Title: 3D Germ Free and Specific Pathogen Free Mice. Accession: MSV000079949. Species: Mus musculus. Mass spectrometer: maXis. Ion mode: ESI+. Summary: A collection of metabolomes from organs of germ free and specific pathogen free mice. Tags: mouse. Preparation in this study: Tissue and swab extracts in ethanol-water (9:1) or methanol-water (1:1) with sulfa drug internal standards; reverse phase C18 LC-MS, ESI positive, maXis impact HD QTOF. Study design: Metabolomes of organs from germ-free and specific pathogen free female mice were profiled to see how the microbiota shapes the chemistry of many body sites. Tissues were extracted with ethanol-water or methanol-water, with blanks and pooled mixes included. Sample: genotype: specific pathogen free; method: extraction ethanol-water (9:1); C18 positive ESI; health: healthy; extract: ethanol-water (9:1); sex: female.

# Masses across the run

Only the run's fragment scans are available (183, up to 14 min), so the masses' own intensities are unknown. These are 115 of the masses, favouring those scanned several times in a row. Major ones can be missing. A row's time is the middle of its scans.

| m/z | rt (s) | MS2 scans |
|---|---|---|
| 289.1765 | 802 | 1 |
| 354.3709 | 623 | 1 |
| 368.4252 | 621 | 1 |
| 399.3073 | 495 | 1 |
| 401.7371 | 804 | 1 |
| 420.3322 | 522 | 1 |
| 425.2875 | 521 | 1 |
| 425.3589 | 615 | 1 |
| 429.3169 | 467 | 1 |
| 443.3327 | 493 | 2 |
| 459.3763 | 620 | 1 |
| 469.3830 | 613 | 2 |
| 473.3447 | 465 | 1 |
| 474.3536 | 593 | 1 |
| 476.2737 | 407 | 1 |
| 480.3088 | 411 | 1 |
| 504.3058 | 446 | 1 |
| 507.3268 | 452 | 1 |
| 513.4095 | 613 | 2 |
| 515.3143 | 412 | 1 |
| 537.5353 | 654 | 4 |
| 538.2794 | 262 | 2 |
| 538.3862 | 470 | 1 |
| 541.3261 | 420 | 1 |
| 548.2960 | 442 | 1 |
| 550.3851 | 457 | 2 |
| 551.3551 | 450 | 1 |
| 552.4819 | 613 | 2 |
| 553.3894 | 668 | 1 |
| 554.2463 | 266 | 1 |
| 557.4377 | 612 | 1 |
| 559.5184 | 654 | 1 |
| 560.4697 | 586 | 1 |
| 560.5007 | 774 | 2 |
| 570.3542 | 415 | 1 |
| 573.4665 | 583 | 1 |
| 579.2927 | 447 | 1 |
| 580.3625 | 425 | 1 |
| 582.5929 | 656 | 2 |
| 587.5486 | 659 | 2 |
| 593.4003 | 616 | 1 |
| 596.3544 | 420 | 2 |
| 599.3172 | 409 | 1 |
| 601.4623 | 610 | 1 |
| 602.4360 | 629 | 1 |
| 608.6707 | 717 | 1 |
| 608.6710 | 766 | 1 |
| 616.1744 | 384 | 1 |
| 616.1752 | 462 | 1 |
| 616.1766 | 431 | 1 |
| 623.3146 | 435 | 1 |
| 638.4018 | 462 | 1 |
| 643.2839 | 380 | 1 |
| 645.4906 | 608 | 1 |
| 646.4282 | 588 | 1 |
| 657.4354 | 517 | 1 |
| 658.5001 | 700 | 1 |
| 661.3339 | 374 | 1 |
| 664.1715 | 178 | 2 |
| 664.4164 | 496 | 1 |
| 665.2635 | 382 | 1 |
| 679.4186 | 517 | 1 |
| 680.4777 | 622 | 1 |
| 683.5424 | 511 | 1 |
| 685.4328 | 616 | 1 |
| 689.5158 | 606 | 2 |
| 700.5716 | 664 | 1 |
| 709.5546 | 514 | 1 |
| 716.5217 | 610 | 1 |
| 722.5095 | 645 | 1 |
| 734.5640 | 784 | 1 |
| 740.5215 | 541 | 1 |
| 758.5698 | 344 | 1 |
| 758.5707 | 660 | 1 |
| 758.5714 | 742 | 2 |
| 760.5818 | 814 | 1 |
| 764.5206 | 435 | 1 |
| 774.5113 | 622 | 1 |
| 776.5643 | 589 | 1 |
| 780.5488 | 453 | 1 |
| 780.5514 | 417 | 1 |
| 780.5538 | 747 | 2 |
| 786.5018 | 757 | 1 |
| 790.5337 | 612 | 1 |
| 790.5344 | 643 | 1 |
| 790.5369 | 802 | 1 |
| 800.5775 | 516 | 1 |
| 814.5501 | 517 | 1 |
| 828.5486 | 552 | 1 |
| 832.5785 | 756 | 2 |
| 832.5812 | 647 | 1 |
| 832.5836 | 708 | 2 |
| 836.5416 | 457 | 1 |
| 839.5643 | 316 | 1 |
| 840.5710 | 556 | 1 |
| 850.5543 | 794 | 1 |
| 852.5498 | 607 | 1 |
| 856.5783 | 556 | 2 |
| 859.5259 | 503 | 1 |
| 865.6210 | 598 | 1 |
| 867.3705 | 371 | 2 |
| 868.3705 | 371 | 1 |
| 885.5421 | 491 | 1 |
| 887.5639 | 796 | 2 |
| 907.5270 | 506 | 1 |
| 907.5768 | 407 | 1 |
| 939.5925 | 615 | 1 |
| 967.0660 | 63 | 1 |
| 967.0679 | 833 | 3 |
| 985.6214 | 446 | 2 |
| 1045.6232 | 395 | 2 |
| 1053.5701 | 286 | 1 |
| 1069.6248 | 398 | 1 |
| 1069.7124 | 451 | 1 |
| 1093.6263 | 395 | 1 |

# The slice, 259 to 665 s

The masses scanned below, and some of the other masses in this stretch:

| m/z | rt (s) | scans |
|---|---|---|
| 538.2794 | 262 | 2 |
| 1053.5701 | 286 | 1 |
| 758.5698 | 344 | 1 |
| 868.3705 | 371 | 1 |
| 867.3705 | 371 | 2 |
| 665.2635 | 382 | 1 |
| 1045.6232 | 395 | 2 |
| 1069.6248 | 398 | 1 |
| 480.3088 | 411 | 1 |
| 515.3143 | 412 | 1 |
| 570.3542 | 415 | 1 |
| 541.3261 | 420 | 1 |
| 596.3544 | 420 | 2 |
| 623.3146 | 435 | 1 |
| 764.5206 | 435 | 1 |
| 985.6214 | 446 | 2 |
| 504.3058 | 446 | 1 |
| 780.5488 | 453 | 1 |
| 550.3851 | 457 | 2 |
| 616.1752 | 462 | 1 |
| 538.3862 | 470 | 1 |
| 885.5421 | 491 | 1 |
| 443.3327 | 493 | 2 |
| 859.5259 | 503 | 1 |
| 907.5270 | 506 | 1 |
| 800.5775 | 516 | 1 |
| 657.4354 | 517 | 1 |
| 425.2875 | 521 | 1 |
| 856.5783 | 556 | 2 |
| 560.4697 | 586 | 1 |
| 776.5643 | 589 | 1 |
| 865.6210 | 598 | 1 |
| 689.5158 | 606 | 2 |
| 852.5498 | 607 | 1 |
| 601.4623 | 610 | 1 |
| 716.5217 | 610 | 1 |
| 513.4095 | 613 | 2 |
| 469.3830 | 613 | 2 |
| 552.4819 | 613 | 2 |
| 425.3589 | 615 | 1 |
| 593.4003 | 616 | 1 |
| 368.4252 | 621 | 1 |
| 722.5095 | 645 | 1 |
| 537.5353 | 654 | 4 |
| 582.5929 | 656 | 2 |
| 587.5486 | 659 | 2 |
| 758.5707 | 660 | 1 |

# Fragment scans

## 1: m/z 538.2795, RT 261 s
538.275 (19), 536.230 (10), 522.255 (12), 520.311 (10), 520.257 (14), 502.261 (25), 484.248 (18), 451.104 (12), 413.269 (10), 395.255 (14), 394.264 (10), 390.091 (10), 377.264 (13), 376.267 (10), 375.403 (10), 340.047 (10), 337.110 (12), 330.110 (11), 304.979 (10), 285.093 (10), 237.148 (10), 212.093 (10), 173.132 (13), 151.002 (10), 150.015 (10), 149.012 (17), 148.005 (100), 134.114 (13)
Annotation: Neutral losses: 3 H2O to 484.248. Likely formula C26H45NO7S ([M+Na]+, ion C26H45NNaO7S+). Confidence 0.76.

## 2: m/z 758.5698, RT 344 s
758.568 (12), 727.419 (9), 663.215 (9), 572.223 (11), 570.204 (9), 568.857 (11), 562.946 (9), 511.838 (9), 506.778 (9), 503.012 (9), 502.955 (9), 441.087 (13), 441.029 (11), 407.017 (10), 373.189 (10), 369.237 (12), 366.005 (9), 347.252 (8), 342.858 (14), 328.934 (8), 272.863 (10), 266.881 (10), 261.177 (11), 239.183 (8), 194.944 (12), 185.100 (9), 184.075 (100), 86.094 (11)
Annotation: Likely formula C42H80NO8P ([M+H]+, ion C42H81NO8P+). Confidence 0.76.

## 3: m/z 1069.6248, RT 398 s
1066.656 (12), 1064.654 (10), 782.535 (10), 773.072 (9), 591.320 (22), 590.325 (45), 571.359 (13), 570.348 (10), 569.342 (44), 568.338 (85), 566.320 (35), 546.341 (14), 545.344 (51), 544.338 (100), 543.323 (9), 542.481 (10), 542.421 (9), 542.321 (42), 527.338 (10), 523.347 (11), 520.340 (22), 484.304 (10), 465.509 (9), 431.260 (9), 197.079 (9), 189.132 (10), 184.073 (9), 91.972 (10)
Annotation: No confident formula. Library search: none.

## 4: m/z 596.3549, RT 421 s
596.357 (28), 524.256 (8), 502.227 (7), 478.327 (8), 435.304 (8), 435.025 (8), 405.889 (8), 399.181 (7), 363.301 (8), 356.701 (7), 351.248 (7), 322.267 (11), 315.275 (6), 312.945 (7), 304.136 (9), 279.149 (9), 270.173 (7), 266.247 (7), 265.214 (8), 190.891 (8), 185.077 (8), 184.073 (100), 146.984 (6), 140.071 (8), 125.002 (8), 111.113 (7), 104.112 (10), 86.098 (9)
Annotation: Probably PC 20:1;O2, C28H54NO10P, as [M+H]+. Confidence 0.72.

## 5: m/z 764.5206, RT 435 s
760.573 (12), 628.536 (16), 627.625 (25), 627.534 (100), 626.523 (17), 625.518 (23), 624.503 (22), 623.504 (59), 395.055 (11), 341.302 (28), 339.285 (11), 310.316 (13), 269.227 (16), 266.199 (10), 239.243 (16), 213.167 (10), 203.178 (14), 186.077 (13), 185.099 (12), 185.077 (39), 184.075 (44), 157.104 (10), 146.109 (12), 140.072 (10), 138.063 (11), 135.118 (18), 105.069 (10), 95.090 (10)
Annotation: The ion is C43H75NO8P+. Confidence 0.91.

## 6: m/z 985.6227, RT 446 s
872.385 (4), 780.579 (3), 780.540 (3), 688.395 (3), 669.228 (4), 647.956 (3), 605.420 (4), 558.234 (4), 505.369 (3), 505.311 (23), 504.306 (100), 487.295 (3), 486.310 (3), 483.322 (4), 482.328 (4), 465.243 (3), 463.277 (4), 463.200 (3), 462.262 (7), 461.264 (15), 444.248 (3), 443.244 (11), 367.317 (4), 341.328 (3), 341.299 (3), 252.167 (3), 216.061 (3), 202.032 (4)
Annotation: A weak lead: LPE 18:0, C23H48NO7P, [2M+Na]+. This ion alone may not settle the call. Confidence 0.55.

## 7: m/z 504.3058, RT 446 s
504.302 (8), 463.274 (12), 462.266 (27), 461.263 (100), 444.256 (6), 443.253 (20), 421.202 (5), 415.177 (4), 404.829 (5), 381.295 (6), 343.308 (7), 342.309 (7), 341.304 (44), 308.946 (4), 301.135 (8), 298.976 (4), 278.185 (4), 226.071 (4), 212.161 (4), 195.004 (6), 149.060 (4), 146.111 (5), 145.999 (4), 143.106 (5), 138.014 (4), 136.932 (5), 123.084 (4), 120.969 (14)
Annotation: Appears at about the same time as scan 6, and the two masses fit one molecule, C23H48NO7P, as [2M+Na]+ there and [M+Na]+ here. A weak lead: LPE 18:0, C23H48NO7P, [M+Na]+. Confidence 0.61.

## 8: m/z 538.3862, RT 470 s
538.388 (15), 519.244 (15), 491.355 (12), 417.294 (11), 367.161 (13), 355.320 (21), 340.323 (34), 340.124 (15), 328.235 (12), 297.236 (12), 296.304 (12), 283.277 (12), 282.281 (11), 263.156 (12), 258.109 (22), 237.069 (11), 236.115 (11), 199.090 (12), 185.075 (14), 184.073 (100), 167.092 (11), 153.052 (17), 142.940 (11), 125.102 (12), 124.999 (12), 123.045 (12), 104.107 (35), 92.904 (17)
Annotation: [M+H]+ of LPC 19:0, C27H56NO7P (rule-based lipid annotation).

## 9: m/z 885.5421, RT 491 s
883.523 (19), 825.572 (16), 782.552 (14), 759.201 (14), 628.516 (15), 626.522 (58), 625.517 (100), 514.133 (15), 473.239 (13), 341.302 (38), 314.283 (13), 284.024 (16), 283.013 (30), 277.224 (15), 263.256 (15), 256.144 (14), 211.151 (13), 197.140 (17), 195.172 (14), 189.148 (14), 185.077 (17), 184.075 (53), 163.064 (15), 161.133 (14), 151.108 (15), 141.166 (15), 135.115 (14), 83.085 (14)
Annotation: Small ions: 161.133 C12H17+, 151.108 C5H15N2O3+, 83.085 C6H11+. No confident formula. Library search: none.

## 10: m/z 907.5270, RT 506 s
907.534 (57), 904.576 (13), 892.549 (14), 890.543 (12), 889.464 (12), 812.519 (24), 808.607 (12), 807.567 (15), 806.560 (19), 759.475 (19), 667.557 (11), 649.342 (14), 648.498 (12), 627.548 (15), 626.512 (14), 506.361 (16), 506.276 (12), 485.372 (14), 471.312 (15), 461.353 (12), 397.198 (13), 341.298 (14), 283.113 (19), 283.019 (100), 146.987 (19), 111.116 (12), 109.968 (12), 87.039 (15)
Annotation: Probably PI 38:5, C47H81O13P, as [M+Na]+. Confidence 0.75.

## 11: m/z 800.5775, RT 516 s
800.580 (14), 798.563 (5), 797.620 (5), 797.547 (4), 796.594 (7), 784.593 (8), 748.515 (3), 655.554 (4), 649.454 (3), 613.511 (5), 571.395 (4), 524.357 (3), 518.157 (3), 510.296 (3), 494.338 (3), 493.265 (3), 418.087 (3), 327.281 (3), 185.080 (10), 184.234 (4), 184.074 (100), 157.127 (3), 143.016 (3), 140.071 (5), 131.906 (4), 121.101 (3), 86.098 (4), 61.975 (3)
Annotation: Likely formula C44H82NO9P ([M+H]+, ion C44H83NO9P+). Confidence 0.82. Likely class: Glycerophospholipids.

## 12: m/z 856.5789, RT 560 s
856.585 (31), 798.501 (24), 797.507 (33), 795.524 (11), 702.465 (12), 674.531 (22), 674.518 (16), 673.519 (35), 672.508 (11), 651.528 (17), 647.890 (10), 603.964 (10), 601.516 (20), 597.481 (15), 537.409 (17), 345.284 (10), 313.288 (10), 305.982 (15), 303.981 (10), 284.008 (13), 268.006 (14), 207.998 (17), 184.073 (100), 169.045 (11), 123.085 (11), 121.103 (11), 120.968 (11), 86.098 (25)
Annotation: Neutral losses: C3H9N to 797.507. Best ion formula, uncertain: C48H84NNaO8P+. The call may need more than this one scan. Confidence 0.52.

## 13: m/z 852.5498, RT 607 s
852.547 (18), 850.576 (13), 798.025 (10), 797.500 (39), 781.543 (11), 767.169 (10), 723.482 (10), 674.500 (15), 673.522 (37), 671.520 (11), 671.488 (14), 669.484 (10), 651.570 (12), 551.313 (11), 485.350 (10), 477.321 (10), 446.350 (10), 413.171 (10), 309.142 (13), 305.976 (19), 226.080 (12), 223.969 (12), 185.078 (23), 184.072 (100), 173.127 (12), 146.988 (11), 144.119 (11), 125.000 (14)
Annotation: Fragments are those of a phosphatidylcholine. Mass fits PC 42:11, C50H78NO8P, as [M+H]+. Sum composition; the individual chains are not resolved.

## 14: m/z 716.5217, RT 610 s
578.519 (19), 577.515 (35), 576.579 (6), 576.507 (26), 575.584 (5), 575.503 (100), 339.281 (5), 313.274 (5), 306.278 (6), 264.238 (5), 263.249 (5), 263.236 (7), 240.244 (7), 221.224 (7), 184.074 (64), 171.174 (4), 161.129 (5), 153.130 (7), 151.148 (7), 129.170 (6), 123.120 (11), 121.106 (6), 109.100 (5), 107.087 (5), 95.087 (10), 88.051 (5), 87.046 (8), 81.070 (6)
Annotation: The ion is C39H75NO8P+. Confidence 1.00.

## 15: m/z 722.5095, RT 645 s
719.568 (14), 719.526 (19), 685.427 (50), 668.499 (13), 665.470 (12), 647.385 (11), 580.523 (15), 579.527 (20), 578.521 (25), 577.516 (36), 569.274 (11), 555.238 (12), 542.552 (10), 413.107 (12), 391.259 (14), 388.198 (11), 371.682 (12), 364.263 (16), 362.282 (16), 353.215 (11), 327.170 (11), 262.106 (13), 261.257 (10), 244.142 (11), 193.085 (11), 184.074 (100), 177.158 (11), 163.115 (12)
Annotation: Best ion formula, uncertain: C41H73NO7P+. Confidence 0.60. Likely class: Glycerophospholipids.

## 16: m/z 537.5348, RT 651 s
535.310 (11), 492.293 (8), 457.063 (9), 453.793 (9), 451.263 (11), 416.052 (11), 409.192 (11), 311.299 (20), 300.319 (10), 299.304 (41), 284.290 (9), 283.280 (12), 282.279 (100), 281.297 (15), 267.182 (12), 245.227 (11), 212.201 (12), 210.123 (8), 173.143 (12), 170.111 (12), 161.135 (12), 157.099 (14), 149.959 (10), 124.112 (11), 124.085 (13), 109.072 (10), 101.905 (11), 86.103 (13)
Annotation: Likely formula C34H68N2O2 ([M+H]+, ion C34H69N2O2+).

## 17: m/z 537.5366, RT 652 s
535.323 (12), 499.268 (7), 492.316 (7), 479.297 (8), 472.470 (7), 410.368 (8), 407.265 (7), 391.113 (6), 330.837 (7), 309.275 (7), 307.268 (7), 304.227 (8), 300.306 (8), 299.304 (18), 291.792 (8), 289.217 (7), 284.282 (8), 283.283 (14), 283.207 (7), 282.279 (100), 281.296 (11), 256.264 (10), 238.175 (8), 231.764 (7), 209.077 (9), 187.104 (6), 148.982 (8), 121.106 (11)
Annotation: Best ion formula, uncertain: C34H69N2O2+. Confidence 0.58.
Candidates for C34H68N2O2 [M+H]+, with the chance of each:
- N-[2-(hexadecanoylamino)ethyl]hexadecanamide, CCCCCCCCCCCCCCCC(=O)NCCNC(=O)CCCCCCCCCCCCCCC (0.38)
- other (0.62)

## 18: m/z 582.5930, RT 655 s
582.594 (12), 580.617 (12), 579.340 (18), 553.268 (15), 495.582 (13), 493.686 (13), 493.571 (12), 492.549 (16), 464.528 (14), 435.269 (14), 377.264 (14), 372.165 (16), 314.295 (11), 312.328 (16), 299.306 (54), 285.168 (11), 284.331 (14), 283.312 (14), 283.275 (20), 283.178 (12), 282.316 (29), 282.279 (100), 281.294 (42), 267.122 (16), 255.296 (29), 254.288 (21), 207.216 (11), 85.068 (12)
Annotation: Best ion formula, uncertain: C36H76N3O2+. This ion alone may not settle the call.

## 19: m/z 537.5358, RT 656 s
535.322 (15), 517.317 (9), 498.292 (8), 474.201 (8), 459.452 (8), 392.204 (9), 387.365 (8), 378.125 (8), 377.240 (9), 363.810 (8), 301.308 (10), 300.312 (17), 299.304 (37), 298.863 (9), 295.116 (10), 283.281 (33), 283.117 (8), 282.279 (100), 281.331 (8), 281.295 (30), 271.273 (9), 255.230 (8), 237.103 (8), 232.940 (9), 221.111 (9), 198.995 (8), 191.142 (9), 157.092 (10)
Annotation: Best ion formula, uncertain: C34H69N2O2+. Confidence 0.82.
Candidates for C34H68N2O2 [M+H]+, with the chance of each:
- N-[2-(hexadecanoylamino)ethyl]hexadecanamide, CCCCCCCCCCCCCCCC(=O)NCCNC(=O)CCCCCCCCCCCCCCC (0.29)
- 2-hexyl-N-[2-(2-hexyldecanoylamino)ethyl]decanamide, CCCCCCCCC(CCCCCC)C(=O)NCCNC(=O)C(CCCCCC)CCCCCCCC (0.04)
- other (0.67)

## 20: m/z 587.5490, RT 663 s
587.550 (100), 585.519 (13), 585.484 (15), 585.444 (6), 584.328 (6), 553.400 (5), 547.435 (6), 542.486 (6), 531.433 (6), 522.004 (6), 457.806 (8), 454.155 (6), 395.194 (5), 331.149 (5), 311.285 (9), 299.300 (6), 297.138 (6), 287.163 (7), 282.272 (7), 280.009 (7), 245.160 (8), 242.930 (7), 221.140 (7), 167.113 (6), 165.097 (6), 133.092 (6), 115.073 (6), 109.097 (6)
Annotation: Best ion formula, uncertain: C36H72N2NaO2+. This ion alone may not settle the call.

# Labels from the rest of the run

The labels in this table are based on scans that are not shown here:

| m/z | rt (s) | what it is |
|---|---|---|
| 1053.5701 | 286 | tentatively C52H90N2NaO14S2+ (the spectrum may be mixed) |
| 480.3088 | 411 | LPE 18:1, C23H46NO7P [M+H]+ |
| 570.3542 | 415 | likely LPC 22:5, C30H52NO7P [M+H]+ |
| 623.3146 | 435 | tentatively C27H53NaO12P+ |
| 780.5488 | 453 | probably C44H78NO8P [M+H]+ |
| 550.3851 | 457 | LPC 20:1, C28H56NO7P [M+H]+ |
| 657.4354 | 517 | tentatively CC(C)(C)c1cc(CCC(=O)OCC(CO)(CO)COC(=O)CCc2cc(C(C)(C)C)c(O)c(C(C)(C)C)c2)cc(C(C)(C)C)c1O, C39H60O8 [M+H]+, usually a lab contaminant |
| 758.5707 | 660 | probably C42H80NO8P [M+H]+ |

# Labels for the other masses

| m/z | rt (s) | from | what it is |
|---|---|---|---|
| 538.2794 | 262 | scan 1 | probably C26H45NO7S [M+Na]+ |
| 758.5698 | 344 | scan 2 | probably C42H80NO8P [M+H]+ |
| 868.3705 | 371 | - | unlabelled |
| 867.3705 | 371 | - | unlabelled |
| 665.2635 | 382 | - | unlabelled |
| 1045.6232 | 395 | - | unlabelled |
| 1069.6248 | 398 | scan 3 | unlabelled |
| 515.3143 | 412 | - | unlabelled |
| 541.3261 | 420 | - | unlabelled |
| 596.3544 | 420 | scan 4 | likely PC 20:1;O2, C28H54NO10P [M+H]+ |
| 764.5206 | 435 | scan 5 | C43H75NO8P+ |
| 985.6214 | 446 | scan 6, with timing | probably [2M+Na]+ of the molecule that gives 504.3058 (tentatively LPE 18:0) |
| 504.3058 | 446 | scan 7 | tentatively LPE 18:0, C23H48NO7P [M+Na]+ |
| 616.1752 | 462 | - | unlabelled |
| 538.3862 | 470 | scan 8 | LPC 19:0, C27H56NO7P [M+H]+ |
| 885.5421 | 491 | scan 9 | unlabelled |
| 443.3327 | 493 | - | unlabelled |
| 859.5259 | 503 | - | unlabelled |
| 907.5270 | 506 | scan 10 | likely PI 38:5, C47H81O13P [M+Na]+ |
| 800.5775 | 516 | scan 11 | probably C44H82NO9P [M+H]+ |
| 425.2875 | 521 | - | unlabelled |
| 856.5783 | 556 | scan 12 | tentatively C48H84NNaO8P+ |
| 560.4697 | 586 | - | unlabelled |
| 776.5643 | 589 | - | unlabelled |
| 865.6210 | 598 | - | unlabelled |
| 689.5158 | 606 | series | probably a PEG-type polymer or detergent, in a series 44.026 Da apart in neutral mass |
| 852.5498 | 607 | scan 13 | PC 42:11, C50H78NO8P [M+H]+ |
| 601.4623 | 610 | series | probably a PEG-type polymer or detergent, in a series 44.026 Da apart in neutral mass |
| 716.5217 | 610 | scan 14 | C39H75NO8P+ |
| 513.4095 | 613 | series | probably a PEG-type polymer or detergent, in a series 44.026 Da apart in neutral mass |
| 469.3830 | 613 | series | probably a PEG-type polymer or detergent, in a series 44.026 Da apart in neutral mass |
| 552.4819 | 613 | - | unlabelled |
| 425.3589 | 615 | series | probably a PEG-type polymer or detergent, in a series 44.026 Da apart in neutral mass |
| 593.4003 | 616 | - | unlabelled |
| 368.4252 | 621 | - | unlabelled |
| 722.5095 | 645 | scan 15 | tentatively C41H73NO7P+ |
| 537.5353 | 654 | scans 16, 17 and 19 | probably C34H68N2O2 [M+H]+ |
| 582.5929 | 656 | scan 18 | tentatively C36H76N3O2+ |
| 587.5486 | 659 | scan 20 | tentatively C36H72N2NaO2+ |

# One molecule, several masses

- At 446 s, 2 masses probably come from one molecule, tentatively LPE 18:0 (C23H48NO7P): 504.3058 [M+Na]+ and 985.6214 [2M+Na]+.